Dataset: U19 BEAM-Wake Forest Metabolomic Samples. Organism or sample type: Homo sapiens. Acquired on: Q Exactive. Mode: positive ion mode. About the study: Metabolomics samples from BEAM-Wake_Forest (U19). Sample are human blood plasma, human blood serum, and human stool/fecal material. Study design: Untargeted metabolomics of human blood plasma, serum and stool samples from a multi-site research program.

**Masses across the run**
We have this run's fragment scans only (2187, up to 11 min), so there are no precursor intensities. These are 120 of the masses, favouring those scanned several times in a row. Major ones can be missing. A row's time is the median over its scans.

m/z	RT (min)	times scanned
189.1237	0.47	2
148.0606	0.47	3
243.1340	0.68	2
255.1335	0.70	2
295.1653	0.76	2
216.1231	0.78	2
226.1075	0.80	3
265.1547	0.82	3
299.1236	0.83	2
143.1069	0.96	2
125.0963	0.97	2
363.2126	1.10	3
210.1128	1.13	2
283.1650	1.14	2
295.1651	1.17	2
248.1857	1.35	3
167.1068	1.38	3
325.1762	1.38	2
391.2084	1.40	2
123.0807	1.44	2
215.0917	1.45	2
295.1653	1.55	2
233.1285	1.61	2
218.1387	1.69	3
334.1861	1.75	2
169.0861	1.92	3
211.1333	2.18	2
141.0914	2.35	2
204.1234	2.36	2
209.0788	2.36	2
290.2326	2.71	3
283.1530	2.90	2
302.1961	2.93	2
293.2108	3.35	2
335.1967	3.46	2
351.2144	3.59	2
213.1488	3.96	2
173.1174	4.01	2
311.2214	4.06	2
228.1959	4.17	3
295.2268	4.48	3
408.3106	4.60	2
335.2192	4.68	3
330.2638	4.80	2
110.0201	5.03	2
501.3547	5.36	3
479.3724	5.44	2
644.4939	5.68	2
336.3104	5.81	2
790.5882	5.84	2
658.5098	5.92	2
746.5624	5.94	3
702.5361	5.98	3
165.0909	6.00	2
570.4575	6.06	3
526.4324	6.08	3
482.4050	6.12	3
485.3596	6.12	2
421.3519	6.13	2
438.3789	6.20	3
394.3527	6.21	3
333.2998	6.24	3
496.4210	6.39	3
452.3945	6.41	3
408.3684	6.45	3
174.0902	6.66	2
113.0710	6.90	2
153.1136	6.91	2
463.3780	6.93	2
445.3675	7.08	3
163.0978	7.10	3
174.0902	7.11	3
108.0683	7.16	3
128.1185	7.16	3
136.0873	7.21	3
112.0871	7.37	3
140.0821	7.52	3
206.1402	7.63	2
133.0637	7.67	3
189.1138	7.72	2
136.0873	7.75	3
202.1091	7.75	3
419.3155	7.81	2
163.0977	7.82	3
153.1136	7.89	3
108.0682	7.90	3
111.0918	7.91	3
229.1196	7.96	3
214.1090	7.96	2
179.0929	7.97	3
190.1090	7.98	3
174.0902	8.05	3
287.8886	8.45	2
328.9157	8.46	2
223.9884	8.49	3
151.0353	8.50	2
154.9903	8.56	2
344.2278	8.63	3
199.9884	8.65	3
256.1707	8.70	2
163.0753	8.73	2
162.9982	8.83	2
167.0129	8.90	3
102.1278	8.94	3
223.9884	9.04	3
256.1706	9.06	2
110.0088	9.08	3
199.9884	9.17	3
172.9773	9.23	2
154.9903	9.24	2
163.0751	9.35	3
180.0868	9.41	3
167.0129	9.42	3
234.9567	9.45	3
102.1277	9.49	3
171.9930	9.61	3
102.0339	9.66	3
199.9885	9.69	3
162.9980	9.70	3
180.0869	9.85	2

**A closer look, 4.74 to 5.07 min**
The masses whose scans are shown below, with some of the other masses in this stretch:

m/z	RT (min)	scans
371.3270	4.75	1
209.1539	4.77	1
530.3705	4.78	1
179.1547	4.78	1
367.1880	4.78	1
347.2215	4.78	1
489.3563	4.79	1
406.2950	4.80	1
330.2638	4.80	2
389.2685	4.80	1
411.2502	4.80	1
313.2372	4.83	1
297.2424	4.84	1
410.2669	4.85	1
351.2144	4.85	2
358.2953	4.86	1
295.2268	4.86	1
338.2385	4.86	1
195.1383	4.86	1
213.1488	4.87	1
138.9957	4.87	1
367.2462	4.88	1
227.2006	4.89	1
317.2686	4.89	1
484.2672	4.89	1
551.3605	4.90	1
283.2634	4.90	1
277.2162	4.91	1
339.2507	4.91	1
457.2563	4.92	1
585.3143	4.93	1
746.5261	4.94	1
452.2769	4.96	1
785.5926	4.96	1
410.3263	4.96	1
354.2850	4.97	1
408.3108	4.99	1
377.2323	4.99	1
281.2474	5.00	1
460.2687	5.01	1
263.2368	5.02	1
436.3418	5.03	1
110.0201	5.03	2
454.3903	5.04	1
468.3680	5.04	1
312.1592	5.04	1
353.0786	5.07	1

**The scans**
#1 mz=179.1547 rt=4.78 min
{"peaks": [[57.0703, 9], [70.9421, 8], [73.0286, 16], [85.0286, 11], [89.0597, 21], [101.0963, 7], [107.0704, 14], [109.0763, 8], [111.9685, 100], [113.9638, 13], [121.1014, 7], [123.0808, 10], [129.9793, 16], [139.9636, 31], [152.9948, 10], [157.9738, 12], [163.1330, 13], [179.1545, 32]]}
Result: Low-mass fragments fit 121.1014 C9H13+, 109.0763 C6H9N2+, 57.0703 C4H9+.

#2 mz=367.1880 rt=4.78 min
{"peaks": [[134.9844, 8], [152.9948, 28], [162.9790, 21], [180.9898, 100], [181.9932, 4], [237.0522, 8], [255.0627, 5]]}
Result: C16H32O7P+; most likely C16H31O7P as [M+H]+. No structure assigned. Confidence 0.94. Likely class: Organic phosphonic acids and derivatives.
Possible structures for C16H31O7P [M+H]+ (probability): 0.07 CCCCOC(=O)CC(C(=O)O)P(=O)(OCCCC)OCCCC (in silico) | 0.05 CCCCOC(=O)CC(C(=O)OCCCC)P(=O)(OCC)OCC (in silico) | 0.88 other
Annotated peaks: 134.9844 = C3H4O4P+ | 152.9948 = C3H6O5P+ | 162.9790 = C4H4O5P+ | 180.9898 = C4H6O6P+ (loss of C12H26O) | 237.0522 = C8H14O6P+ (loss of C8H18O) | 255.0627 = C8H16O7P+ (loss of C8H16)

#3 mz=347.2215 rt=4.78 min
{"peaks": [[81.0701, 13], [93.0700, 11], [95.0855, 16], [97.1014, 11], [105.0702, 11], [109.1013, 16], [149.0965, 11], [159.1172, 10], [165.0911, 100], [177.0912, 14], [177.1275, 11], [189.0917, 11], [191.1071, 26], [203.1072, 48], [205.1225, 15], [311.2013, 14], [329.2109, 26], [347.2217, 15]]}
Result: Composition C21H31O4+; not identified further. Confidence 1.00.
Annotated peaks: 81.0701 = C6H9+ | 93.0700 = C7H9+ | 95.0855 = C7H11+ | 97.1014 = C7H13+ | 105.0702 = C8H9+ | 109.1013 = C8H13+ | 149.0965 = C10H13O+ (loss of C11H18O3) | 159.1172 = C12H15+ (loss of C9H16O4) | 165.0911 = C10H13O2+ (loss of C11H18O2) | 177.0912 = C11H13O2+ (loss of C10H18O2) | 177.1275 = C12H17O+ (loss of C9H14O3) | 189.0917 = C12H13O2+ (loss of C9H18O2) | 191.1071 = C12H15O2+ (loss of C9H16O2) | 203.1072 = C13H15O2+ (loss of C8H16O2) | 205.1225 = C13H17O2+ (loss of C8H14O2) | 311.2013 = C21H27O2+ (loss of 2 H2O) | 329.2109 = C21H29O3+ (loss of H2O) | 347.2217 = C21H31O4+ (precursor)

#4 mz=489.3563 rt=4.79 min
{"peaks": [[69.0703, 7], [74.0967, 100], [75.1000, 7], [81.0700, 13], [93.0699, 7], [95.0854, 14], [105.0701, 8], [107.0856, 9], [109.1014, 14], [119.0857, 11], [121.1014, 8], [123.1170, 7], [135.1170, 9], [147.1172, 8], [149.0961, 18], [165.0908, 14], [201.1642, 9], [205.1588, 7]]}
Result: Low-mass fragments fit 149.0961 C10H13O+, 147.1172 C11H15+, 135.1170 C10H15+, 123.1170 C9H15+, 121.1014 C9H13+, 119.0857 C9H11+, 109.1014 C8H13+, 107.0856 C8H11+, 105.0701 C8H9+, 95.0854 C7H11+, 93.0699 C7H9+, 81.0700 C6H9+, 74.0967 C4H12N+, 69.0703 C5H9+.

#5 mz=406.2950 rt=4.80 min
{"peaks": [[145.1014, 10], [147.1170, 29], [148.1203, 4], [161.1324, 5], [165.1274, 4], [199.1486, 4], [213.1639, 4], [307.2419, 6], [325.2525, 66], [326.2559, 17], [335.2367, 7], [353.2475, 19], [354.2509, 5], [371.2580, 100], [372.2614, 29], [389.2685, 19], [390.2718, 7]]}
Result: Composition C24H40NO4+; not identified further. Confidence 1.00. Likely class: Steroids and steroid derivatives.
Annotated peaks: 145.1014 = C11H13+ | 147.1170 = C11H15+ | 161.1324 = C12H17+ | 307.2419 = C23H31+ | 325.2525 = C23H33O+ | 335.2367 = C24H31O+ | 353.2475 = C24H33O2+ (loss of 2 H2O + NH3) | 371.2580 = C24H35O3+ (loss of H2O + NH3) | 389.2685 = C24H37O4+ (loss of NH3)

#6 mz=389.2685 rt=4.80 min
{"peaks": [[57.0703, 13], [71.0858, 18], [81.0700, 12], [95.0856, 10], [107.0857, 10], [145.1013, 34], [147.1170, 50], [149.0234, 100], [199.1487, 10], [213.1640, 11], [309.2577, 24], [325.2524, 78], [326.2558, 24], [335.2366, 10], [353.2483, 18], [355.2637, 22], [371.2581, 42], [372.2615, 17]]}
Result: Composition C24H37O4+; not identified further. Confidence 1.00. Likely class: Steroids and steroid derivatives.
Annotated peaks: 57.0703 = C4H9+ | 71.0858 = C5H11+ | 81.0700 = C6H9+ | 95.0856 = C7H11+ | 107.0857 = C8H11+ | 145.1013 = C11H13+ | 147.1170 = C11H15+ | 149.0234 = C8H5O3+ | 199.1487 = C15H19+ (loss of C9H18O4) | 213.1640 = C16H21+ (loss of C8H16O4) | 309.2577 = C23H33+ (loss of CH4O4) | 325.2524 = C23H33O+ (loss of CH2O2 + H2O) | 335.2366 = C24H31O+ (loss of 3 H2O) | 353.2483 = C24H33O2+ (loss of 2 H2O) | 371.2581 = C24H35O3+ (loss of H2O)

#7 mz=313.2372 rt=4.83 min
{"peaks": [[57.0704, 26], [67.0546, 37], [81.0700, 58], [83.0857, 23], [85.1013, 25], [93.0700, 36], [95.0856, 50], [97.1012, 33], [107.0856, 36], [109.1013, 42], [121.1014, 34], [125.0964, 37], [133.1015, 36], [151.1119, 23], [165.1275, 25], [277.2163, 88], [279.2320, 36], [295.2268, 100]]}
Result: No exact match. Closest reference: FA 18:2;O ([M+H]+ 297.2424), shifted by +15.9949 (+O). That gives C18H32O4 ([M+H]+). The formula is firmer than the structure.
Annotated peaks: 57.0704 = C4H9+ | 67.0546 = C5H7+ | 81.0700 = C6H9+ | 83.0857 = C6H11+ | 85.1013 = C6H13+ | 93.0700 = C7H9+ | 95.0856 = C7H11+ | 97.1012 = C7H13+ | 107.0856 = C8H11+ | 109.1013 = C8H13+ | 121.1014 = C9H13+ (loss of C9H20O4) | 125.0964 = C8H13O+ (loss of C10H20O3) | 133.1015 = C10H13+ | 151.1119 = C10H15O+ (loss of C8H18O3) | 165.1275 = C11H17O+ (loss of C7H16O3) | 277.2163 = C18H29O2+ (loss of 2 H2O) | 295.2268 = C18H31O3+ (loss of H2O)

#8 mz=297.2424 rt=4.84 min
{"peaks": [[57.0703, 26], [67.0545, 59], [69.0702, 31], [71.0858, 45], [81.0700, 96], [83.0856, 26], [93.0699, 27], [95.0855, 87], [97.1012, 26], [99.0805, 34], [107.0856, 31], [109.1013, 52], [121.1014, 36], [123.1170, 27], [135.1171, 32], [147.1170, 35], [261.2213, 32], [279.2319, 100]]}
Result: Composition C18H33O3+; not identified further. Confidence 1.00.
Annotated peaks: 57.0703 = C4H9+ | 67.0545 = C5H7+ | 69.0702 = C5H9+ | 71.0858 = C5H11+ | 81.0700 = C6H9+ | 83.0856 = C6H11+ | 93.0699 = C7H9+ | 95.0855 = C7H11+ | 97.1012 = C7H13+ | 99.0805 = C6H11O+ (loss of C12H22O2) | 107.0856 = C8H11+ (loss of C10H22O3) | 109.1013 = C8H13+ (loss of C10H20O3) | 121.1014 = C9H13+ (loss of C9H20O3) | 123.1170 = C9H15+ (loss of C9H18O3) | 135.1171 = C10H15+ (loss of C8H18O3) | 147.1170 = C11H15+ | 261.2213 = C18H29O+ (loss of 2 H2O) | 279.2319 = C18H31O2+ (loss of H2O)

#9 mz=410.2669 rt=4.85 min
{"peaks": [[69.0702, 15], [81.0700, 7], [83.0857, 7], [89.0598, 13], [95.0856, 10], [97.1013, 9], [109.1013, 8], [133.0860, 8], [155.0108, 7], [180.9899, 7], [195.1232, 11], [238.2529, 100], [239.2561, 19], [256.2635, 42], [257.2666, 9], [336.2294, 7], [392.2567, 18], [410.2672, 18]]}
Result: Probably LPE O-14:1, C19H40NO6P, as [M+H]+. Confidence 0.89.
Annotated peaks: 69.0702 = C5H9+ | 81.0700 = C6H9+ | 83.0857 = C6H11+ | 89.0598 = C4H9O2+ | 95.0856 = C7H11+ | 97.1013 = C7H13+ | 109.1013 = C8H13+ | 133.0860 = C6H13O3+ | 155.0108 = C3H8O5P+ | 180.9899 = C4H6O6P+ | 238.2529 = C16H32N+ (loss of C3H9O6P) | 256.2635 = C16H34NO+ (loss of C3H7O5P) | 336.2294 = C16H35NO4P+ (loss of C3H6O2) | 392.2567 = C19H39NO5P+ (loss of H2O) | 410.2672 = C19H41NO6P+ (precursor)

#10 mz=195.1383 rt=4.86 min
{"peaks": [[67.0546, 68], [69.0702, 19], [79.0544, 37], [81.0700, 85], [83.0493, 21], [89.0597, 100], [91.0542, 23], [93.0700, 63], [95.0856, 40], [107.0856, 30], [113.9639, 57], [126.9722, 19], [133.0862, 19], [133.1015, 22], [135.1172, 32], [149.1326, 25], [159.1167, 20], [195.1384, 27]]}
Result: Composition C12H19O2+; not identified further. Confidence 1.00.
Annotated peaks: 67.0546 = C5H7+ (loss of C7H12O2) | 69.0702 = C5H9+ (loss of C7H10O2) | 79.0544 = C6H7+ (loss of C6H12O2) | 81.0700 = C6H9+ (loss of C6H10O2) | 83.0493 = C5H7O+ (loss of C7H12O) | 91.0542 = C7H7+ (loss of C5H12O2) | 93.0700 = C7H9+ (loss of C5H10O2) | 95.0856 = C7H11+ (loss of C5H8O2) | 107.0856 = C8H11+ (loss of C4H8O2) | 133.1015 = C10H13+ (loss of C2H6O2) | 135.1172 = C10H15+ (loss of C2H4O2) | 149.1326 = C11H17+ (loss of CH2O2) | 159.1167 = C12H15+ (loss of 2 H2O) | 195.1384 = C12H19O2+ (precursor)

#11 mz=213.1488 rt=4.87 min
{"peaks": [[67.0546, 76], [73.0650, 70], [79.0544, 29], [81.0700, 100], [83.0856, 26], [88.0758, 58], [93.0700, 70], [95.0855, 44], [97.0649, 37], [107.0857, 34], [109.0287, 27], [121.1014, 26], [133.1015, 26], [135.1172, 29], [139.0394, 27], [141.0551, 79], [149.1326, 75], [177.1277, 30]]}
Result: C12H21O3+; most likely C12H20O3 as [M+H]+. No structure assigned. Confidence 0.73.
Annotated peaks: 67.0546 = C5H7+ (loss of C7H14O3) | 73.0650 = C4H9O+ (loss of C8H12O2) | 79.0544 = C6H7+ (loss of C6H14O3) | 81.0700 = C6H9+ (loss of C6H12O3) | 83.0856 = C6H11+ (loss of C6H10O3) | 93.0700 = C7H9+ (loss of C5H12O3) | 95.0855 = C7H11+ (loss of C5H10O3) | 97.0649 = C6H9O+ (loss of C6H12O2) | 107.0857 = C8H11+ (loss of C4H10O3) | 109.0287 = C6H5O2+ | 121.1014 = C9H13+ (loss of C3H8O3) | 133.1015 = C10H13+ | 135.1172 = C10H15+ (loss of C2H6O3) | 141.0551 = C7H9O3+ (loss of C5H12) | 149.1326 = C11H17+ (loss of CH2O2 + H2O) | 177.1277 = C12H17O+ (loss of 2 H2O)

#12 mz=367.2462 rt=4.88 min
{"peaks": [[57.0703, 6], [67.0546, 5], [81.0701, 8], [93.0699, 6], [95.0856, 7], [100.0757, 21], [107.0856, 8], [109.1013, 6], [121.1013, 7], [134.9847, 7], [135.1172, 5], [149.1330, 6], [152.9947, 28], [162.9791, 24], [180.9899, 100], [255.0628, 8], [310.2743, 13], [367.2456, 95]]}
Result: Best ion formula, uncertain: C19H36NaO5+. Another ion of the same compound would help confirm this.

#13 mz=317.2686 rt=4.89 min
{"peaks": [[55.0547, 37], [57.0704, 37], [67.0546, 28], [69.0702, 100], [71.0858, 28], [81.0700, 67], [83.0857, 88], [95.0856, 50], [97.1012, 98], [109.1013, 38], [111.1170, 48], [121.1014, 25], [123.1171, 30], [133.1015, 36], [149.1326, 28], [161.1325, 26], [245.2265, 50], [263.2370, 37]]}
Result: [M+H]+ of C18H36O4; probably 9,10-Dihydroxystearic acid, CCCCCCCCC(O)C(O)CCCCCCCC(=O)O or a near isomer. Confidence 0.84. Likely class: Fatty Acyls.
Annotated peaks: 55.0547 = C4H7+ | 57.0704 = C4H9+ | 67.0546 = C5H7+ | 69.0702 = C5H9+ | 71.0858 = C5H11+ | 81.0700 = C6H9+ | 83.0857 = C6H11+ | 95.0856 = C7H11+ | 97.1012 = C7H13+ | 109.1013 = C8H13+ | 111.1170 = C8H15+ | 121.1014 = C9H13+ | 123.1171 = C9H15+ | 133.1015 = C10H13+ | 149.1326 = C11H17+ | 161.1325 = C12H17+ | 245.2265 = C18H29+ | 263.2370 = C18H31O+ (loss of 3 H2O)

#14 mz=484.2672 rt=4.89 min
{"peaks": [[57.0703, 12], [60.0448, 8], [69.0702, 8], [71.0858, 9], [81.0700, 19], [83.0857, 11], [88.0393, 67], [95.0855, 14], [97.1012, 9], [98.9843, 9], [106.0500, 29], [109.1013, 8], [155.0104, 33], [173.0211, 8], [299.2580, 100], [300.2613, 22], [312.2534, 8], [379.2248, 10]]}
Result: Tentatively the lipid LPS 15:0 (C21H42NO9P, [M+H]+). Confidence 0.59.
Annotated peaks: 57.0703 = C4H9+ | 60.0448 = C2H6NO+ | 69.0702 = C5H9+ | 71.0858 = C5H11+ | 81.0700 = C6H9+ | 83.0857 = C6H11+ | 88.0393 = C3H6NO2+ | 95.0855 = C7H11+ | 97.1012 = C7H13+ | 98.9843 = H4O4P+ | 106.0500 = C3H8NO3+ | 109.1013 = C8H13+ | 155.0104 = C3H8O5P+ | 173.0211 = C3H10O6P+ | 299.2580 = C18H35O3+ (loss of C3H8NO6P) | 312.2534 = C18H34NO3+ (loss of C3H9O6P) | 379.2248 = C18H36O6P+ (loss of C3H7NO3)

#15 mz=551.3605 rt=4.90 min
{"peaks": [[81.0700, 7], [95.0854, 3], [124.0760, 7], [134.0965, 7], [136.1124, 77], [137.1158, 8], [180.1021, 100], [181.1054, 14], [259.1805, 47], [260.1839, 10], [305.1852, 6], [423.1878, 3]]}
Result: Low-mass fragments fit 136.1124 C9H14N+, 134.0965 C9H12N+, 124.0760 C7H10NO+, 81.0700 C6H9+.

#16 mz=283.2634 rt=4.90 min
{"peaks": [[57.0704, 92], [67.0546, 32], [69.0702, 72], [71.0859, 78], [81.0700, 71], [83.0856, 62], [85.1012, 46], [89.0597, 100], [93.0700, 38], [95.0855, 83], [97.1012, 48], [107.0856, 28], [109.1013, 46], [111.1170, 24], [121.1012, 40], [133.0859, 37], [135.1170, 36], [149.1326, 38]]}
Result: Composition C18H35O2+; not identified further. Confidence 1.00. Likely class: Fatty Acyls.
Annotated peaks: 57.0704 = C4H9+ | 67.0546 = C5H7+ | 69.0702 = C5H9+ | 71.0859 = C5H11+ | 81.0700 = C6H9+ | 83.0856 = C6H11+ | 85.1012 = C6H13+ (loss of C12H22O2) | 93.0700 = C7H9+ | 95.0855 = C7H11+ (loss of C11H24O2) | 97.1012 = C7H13+ (loss of C11H22O2) | 107.0856 = C8H11+ | 109.1013 = C8H13+ (loss of C10H22O2) | 111.1170 = C8H15+ (loss of C10H20O2) | 121.1012 = C9H13+ | 135.1170 = C10H15+ | 149.1326 = C11H17+

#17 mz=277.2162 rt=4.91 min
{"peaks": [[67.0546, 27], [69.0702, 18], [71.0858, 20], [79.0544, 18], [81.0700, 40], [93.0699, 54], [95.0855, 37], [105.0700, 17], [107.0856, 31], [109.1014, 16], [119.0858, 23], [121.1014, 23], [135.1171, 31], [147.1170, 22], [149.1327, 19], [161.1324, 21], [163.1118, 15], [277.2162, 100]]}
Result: Appears at about the same time as scan 7, and together they fit one molecule, C18H32O4, as [M+H]+ there and [M+H-2H2O]+ here. So this ion is probably C18H29O2+.
Annotated peaks: 67.0546 = C5H7+ | 69.0702 = C5H9+ | 71.0858 = C5H11+ | 79.0544 = C6H7+ (loss of C12H22O2) | 81.0700 = C6H9+ (loss of C12H20O2) | 93.0699 = C7H9+ (loss of C11H20O2) | 95.0855 = C7H11+ (loss of C11H18O2) | 105.0700 = C8H9+ (loss of C10H20O2) | 107.0856 = C8H11+ (loss of C10H18O2) | 109.1014 = C8H13+ (loss of C10H16O2) | 119.0858 = C9H11+ (loss of C9H18O2) | 121.1014 = C9H13+ (loss of C9H16O2) | 135.1171 = C10H15+ (loss of C8H14O2) | 147.1170 = C11H15+ (loss of C7H14O2) | 149.1327 = C11H17+ (loss of C7H12O2) | 161.1324 = C12H17+ (loss of C6H12O2) | 163.1118 = C11H15O+ (loss of C7H14O) | 277.2162 = C18H29O2+ (precursor)

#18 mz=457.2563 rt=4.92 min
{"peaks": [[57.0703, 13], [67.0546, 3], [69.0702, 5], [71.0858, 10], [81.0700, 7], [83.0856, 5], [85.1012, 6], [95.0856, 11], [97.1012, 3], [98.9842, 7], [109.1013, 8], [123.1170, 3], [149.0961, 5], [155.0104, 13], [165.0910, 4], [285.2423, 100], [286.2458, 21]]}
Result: Probably LPG 14:0, C20H41O9P, as [M+H]+. Confidence 0.82.
Annotated peaks: 57.0703 = C4H9+ | 69.0702 = C5H9+ | 71.0858 = C5H11+ | 81.0700 = C6H9+ | 83.0856 = C6H11+ | 85.1012 = C6H13+ | 95.0856 = C7H11+ | 98.9842 = H4O4P+ | 109.1013 = C8H13+ | 149.0961 = C10H13O+ | 155.0104 = C3H8O5P+ | 165.0910 = C10H13O2+ | 285.2423 = C17H33O3+ (loss of C3H9O6P)

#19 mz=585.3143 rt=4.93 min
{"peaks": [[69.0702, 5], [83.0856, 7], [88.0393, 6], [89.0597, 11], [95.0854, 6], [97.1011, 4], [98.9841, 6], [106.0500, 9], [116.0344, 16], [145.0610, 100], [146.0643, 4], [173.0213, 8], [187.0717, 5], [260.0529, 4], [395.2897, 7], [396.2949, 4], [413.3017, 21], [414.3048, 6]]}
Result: C25H50N2O11P+; most likely C25H49N2O11P as [M+H]+. No structure assigned. Confidence 0.70.
Possible structures for C25H49N2O11P [M+H]+ (probability): 0.15 CC(C)CCCCCCCCCCCC(O)CC(=O)NCC(=O)NC(COP(=O)(O)OCC(O)CO)C(=O)O (in silico) | 0.85 other
Annotated peaks: 69.0702 = C5H9+ | 83.0856 = C6H11+ | 88.0393 = C3H6NO2+ | 89.0597 = C4H9O2+ | 95.0854 = C7H11+ | 97.1011 = C7H13+ | 98.9841 = H4O4P+ | 106.0500 = C3H8NO3+ | 116.0344 = C4H6NO3+ | 145.0610 = C5H9N2O3+ | 173.0213 = C3H10O6P+ | 187.0717 = C7H11N2O4+ | 260.0529 = C6H15NO8P+ | 395.2897 = C22H39N2O4+ | 413.3017 = C22H41N2O5+ (loss of C3H9O6P)

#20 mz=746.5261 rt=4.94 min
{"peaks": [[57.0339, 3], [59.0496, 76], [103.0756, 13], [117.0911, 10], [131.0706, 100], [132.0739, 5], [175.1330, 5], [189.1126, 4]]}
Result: C36H76NO14+; most likely C36H72O14 as [M+NH4]+. No structure assigned. Confidence 0.94. Likely class: Organooxygen compounds.
Possible structures for C36H72O14 [M+NH4]+ (probability): 0.16 CC(O)COC(C)COC(C)COC(C)COC(C)COC(C)COC(C)COC(C)COC(C)COC(C)COC(C)COCCC(=O)O | 0.84 other
Annotated peaks: 59.0496 = C3H7O+ | 103.0756 = C5H11O2+ | 117.0911 = C6H13O2+ | 131.0706 = C6H11O3+ | 175.1330 = C9H19O3+ | 189.1126 = C9H17O4+

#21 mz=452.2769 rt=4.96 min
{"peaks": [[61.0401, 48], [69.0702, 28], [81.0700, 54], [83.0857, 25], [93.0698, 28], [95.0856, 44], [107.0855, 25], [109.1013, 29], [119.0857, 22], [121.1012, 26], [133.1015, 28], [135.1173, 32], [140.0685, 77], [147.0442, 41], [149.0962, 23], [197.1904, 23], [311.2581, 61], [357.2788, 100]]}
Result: [M+H]+ of LPE 16:1, C21H42NO7P (rule-based lipid annotation).
Annotated peaks: 69.0702 = C5H9+ | 81.0700 = C6H9+ | 83.0857 = C6H11+ | 93.0698 = C7H9+ | 95.0856 = C7H11+ | 107.0855 = C8H11+ | 109.1013 = C8H13+ | 119.0857 = C9H11+ | 121.1012 = C9H13+ | 133.1015 = C10H13+ | 135.1173 = C10H15+ | 147.0442 = C9H7O2+ | 149.0962 = C10H13O+ | 197.1904 = C13H25O+ | 311.2581 = C19H35O3+ (loss of C2H8NO4P)

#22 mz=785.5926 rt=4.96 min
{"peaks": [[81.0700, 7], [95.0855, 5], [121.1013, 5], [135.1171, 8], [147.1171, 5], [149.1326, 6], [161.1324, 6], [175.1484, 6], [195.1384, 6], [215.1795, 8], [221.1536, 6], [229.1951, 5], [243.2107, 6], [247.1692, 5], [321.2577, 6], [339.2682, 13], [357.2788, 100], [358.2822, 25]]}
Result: Composition C48H81O8+; not identified further. Confidence 1.00. Likely class: Steroids and steroid derivatives.
Annotated peaks: 81.0700 = C6H9+ | 95.0855 = C7H11+ | 121.1013 = C9H13+ | 135.1171 = C10H15+ | 147.1171 = C11H15+ | 149.1326 = C11H17+ | 161.1324 = C12H17+ | 175.1484 = C13H19+ | 195.1384 = C12H19O2+ | 215.1795 = C16H23+ | 221.1536 = C14H21O2+ | 229.1951 = C17H25+ | 243.2107 = C18H27+ | 247.1692 = C16H23O2+ | 321.2577 = C24H33+ | 339.2682 = C24H35O+ | 357.2788 = C24H37O2+

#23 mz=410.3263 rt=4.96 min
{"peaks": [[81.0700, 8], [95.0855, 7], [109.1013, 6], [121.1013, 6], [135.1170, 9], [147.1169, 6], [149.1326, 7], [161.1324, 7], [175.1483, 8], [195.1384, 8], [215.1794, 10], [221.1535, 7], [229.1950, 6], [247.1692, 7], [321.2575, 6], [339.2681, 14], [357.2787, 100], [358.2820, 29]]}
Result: [M+NH4]+, C24H40O4, CC(CCC(=O)O)C1CCC2C3CCC4CC(O)CCC4(C)C3CC(O)C12C, Deoxycholic acid [level 2] The isomer ChenoDeoxyCholic acid (CC(CCC(=O)O)C1CCC2C3C(O)CC4CC(O)CCC4(C)C3CCC12C) fits about as well. Class: Lipids and lipid-like molecules > Steroids and steroid derivatives.
Annotated peaks: 81.0700 = C6H9+ | 95.0855 = C7H11+ | 109.1013 = C8H13+ | 121.1013 = C9H13+ | 135.1170 = C10H15+ | 147.1169 = C11H15+ | 149.1326 = C11H17+ | 161.1324 = C12H17+ | 175.1483 = C13H19+ | 195.1384 = C12H19O2+ | 215.1794 = C16H23+ | 221.1535 = C14H21O2+ (loss of C10H23NO2) | 321.2575 = C24H33+ | 339.2681 = C24H35O+ | 357.2787 = C24H37O2+ (loss of 2 H2O + NH3)

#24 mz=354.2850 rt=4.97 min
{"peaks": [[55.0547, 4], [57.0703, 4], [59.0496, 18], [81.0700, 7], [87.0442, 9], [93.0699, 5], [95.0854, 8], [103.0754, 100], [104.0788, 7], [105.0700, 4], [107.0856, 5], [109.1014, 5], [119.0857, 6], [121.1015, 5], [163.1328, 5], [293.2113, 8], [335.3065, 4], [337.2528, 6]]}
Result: [M+NH4]+ of C17H36O6; best candidate, uncertain: CCCCOCCOCCOCOCCOCCOCCCC. Confidence 0.52.
Possible structures for C17H36O6 [M+NH4]+ (probability): 0.52 CCCCOCCOCCOCOCCOCCOCCCC | 0.06 CC(C)COCCOCCOCOCCOCCOCC(C)C | 0.42 other
Annotated peaks: 55.0547 = C4H7+ | 59.0496 = C3H7O+ | 81.0700 = C6H9+ | 87.0442 = C4H7O2+ | 93.0699 = C7H9+ | 95.0854 = C7H11+ | 103.0754 = C5H11O2+ | 105.0700 = C8H9+ | 107.0856 = C8H11+ | 109.1014 = C8H13+ | 119.0857 = C9H11+ | 121.1015 = C9H13+ | 163.1328 = C8H19O3+ (loss of C9H21NO3)

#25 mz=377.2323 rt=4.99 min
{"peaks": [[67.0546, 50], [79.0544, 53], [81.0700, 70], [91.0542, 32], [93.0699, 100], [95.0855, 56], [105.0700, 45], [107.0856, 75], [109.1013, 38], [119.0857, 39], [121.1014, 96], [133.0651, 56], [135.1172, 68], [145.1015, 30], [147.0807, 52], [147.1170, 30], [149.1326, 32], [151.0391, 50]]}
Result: Composition C22H33O5+; not identified further. Confidence 1.00.
Annotated peaks: 67.0546 = C5H7+ | 79.0544 = C6H7+ | 81.0700 = C6H9+ | 91.0542 = C7H7+ | 93.0699 = C7H9+ | 95.0855 = C7H11+ | 105.0700 = C8H9+ | 107.0856 = C8H11+ | 109.1013 = C8H13+ | 119.0857 = C9H11+ | 121.1014 = C9H13+ | 133.0651 = C9H9O+ | 135.1172 = C10H15+ | 145.1015 = C11H13+ | 147.0807 = C10H11O+ | 147.1170 = C11H15+ | 149.1326 = C11H17+ | 151.0391 = C8H7O3+

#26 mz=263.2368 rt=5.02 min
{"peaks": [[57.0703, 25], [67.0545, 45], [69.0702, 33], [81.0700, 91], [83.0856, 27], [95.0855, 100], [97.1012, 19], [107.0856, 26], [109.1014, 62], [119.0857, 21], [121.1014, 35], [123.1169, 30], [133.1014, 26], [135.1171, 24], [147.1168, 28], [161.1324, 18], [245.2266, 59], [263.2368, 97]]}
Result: Composition C18H31O+; not identified further. Confidence 1.00. Likely class: Fatty Acyls.
Annotated peaks: 57.0703 = C4H9+ | 67.0545 = C5H7+ (loss of C13H24O) | 69.0702 = C5H9+ (loss of C13H22O) | 81.0700 = C6H9+ (loss of C12H22O) | 83.0856 = C6H11+ (loss of C12H20O) | 95.0855 = C7H11+ (loss of C11H20O) | 97.1012 = C7H13+ (loss of C11H18O) | 107.0856 = C8H11+ (loss of C10H20O) | 109.1014 = C8H13+ (loss of C10H18O) | 119.0857 = C9H11+ (loss of C9H20O) | 121.1014 = C9H13+ (loss of C9H18O) | 123.1169 = C9H15+ (loss of C9H16O) | 133.1014 = C10H13+ (loss of C8H18O) | 135.1171 = C10H15+ (loss of C8H16O) | 147.1168 = C11H15+ (loss of C7H16O) | 161.1324 = C12H17+ (loss of C6H14O) | 245.2266 = C18H29+ (loss of H2O) | 263.2368 = C18H31O+ (precursor)

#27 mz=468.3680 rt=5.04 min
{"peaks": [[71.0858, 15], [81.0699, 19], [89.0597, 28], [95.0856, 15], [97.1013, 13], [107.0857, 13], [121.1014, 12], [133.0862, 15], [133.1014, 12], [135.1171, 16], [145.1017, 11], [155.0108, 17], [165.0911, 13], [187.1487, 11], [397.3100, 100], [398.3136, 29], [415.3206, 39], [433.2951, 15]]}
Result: C27H50NO5+; most likely C27H46O5 as [M+NH4]+. No structure assigned. Confidence 0.98.
Possible structures for C27H46O5 [M+NH4]+ (probability): 0.07 1beta,3alpha,7alpha-trihydroxy-5beta-cholestan-26-oic acid, CC(CCCC(C)C1CCC2C3C(O)CC4CC(O)CC(O)C4(C)C3CCC12C)C(=O)O | 0.06 CCC1C(O)C2C(CC(O)C3(C)C(C(C)CC(C)C(=O)O)CCC23)C2(C)CCC(O)CC12 | 0.04 CCCC1C(O)C2C(CC(O)C3(C)C(C(C)CCC(=O)O)CCC23)C2(C)CCC(O)CC12 | 0.83 other
Annotated peaks: 71.0858 = C5H11+ | 81.0699 = C6H9+ | 95.0856 = C7H11+ | 97.1013 = C7H13+ | 107.0857 = C8H11+ | 121.1014 = C9H13+ | 133.1014 = C10H13+ | 135.1171 = C10H15+ | 145.1017 = C11H13+ | 165.0911 = C10H13O2+ | 187.1487 = C14H19+ | 397.3100 = C27H41O2+ | 415.3206 = C27H43O3+ (loss of 2 H2O + NH3)

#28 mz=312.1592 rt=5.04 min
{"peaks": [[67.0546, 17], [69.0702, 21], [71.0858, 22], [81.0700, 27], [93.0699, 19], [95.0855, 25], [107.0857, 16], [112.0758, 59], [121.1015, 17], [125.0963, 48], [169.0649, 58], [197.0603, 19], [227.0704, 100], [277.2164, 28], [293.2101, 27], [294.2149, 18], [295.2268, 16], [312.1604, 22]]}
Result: C19H22NO3+; most likely C19H21NO3 as [M+H]+. No structure assigned. Confidence 0.91. Likely class: Benzodioxoles.
Possible structures for C19H21NO3 [M+H]+ (probability): 0.55 Piperettine, O=C(C=CC=CC=Cc1ccc2c(c1)OCO2)N1CCCCC1 | 0.45 other
Annotated peaks: 67.0546 = C5H7+ | 69.0702 = C5H9+ | 71.0858 = C5H11+ | 81.0700 = C6H9+ | 93.0699 = C7H9+ | 95.0855 = C7H11+ | 107.0857 = C8H11+ | 112.0758 = C6H10NO+ | 121.1015 = C9H13+ (loss of C10H9NO3) | 125.0963 = C8H13O+ (loss of C11H9NO2) | 169.0649 = C12H9O+ (loss of C7H13NO2) | 197.0603 = C13H9O2+ (loss of C6H13NO) | 227.0704 = C14H11O3+ (loss of C5H11N) | 312.1604 = C19H22NO3+ (precursor)

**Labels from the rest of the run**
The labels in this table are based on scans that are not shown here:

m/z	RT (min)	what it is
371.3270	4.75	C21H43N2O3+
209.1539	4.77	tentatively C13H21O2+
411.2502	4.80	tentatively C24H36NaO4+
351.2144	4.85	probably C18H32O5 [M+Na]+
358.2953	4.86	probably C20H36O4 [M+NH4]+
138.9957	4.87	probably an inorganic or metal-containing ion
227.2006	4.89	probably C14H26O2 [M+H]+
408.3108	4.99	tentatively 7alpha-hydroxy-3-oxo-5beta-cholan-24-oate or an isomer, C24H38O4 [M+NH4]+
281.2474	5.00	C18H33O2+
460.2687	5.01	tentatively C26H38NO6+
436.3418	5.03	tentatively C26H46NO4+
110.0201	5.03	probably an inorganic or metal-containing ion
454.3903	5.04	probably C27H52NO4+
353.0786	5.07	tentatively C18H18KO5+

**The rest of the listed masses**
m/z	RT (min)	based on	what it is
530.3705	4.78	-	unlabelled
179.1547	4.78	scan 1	unlabelled
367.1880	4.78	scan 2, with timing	probably C16H31O7P [M+H]+, though it may just be [M+K]+ of the molecule that gives 351.2144 (C18H32O5)
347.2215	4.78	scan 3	C21H31O4+
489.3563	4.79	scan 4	unlabelled
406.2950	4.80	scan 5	C24H40NO4+
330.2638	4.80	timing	probably [M+NH4]+ of the molecule that gives 313.2372 (C18H32O4)
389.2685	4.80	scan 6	C24H37O4+
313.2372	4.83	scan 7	probably C18H32O4 [M+H]+
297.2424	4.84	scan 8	C18H33O3+
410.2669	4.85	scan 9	likely LPE O-14:1, C19H40NO6P [M+H]+
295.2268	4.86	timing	probably [M+H-H2O]+ of the molecule that gives 313.2372 (C18H32O4)
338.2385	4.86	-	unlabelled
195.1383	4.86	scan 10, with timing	probably [M+H-H2O]+ of the molecule that gives 213.1488 (C12H20O3)
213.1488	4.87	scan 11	probably C12H20O3 [M+H]+
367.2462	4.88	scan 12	tentatively C19H36NaO5+
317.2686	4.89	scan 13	likely 9,10-Dihydroxystearic acid or an isomer, C18H36O4 [M+H]+
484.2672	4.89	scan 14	tentatively LPS 15:0, C21H42NO9P [M+H]+
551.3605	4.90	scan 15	unlabelled
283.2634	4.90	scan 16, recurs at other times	C18H35O2+ (perhaps background, or a peak's tail)
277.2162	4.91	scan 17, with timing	probably [M+H-2H2O]+ of the molecule that gives 313.2372 (C18H32O4)
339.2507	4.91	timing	probably [M+Na]+ of the molecule that gives 317.2686 (likely 9,10-Dihydroxystearic acid or an isomer)
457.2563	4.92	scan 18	likely LPG 14:0, C20H41O9P [M+H]+
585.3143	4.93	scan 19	probably C25H49N2O11P [M+H]+
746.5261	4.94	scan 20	probably C36H72O14 [M+NH4]+
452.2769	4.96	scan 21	LPE 16:1, C21H42NO7P [M+H]+
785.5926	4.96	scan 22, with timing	probably [2M+H]+ of the molecule that gives 410.3263 (putatively Deoxycholic acid or an isomer)
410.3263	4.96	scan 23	putatively Deoxycholic acid or an isomer, C24H40O4 [M+NH4]+
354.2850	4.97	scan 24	tentatively CCCCOCCOCCOCOCCOCCOCCCC, C17H36O6 [M+NH4]+, usually a lab contaminant
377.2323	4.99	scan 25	C22H33O5+
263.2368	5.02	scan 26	C18H31O+
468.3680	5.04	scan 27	probably C27H46O5 [M+NH4]+
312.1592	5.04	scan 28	probably C19H21NO3 [M+H]+

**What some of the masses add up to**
- At 4.83 min, 4 masses probably come from one molecule, C18H32O4: 313.2372 [M+H]+, 330.2638 [M+NH4]+, 295.2268 [M+H-H2O]+ and 277.2162 [M+H-2H2O]+.
- At 4.87 min, 2 masses probably come from one molecule, C12H20O3: 213.1488 [M+H]+ and 195.1383 [M+H-H2O]+.
- At 4.89 min, 2 masses probably come from one molecule, likely 9,10-Dihydroxystearic acid or an isomer (C18H36O4): 317.2686 [M+H]+ and 339.2507 [M+Na]+.
- At 4.96 min, 2 masses probably come from one molecule, putatively Deoxycholic acid or an isomer (C24H40O4): 410.3263 [M+NH4]+ and 785.5926 [2M+H]+.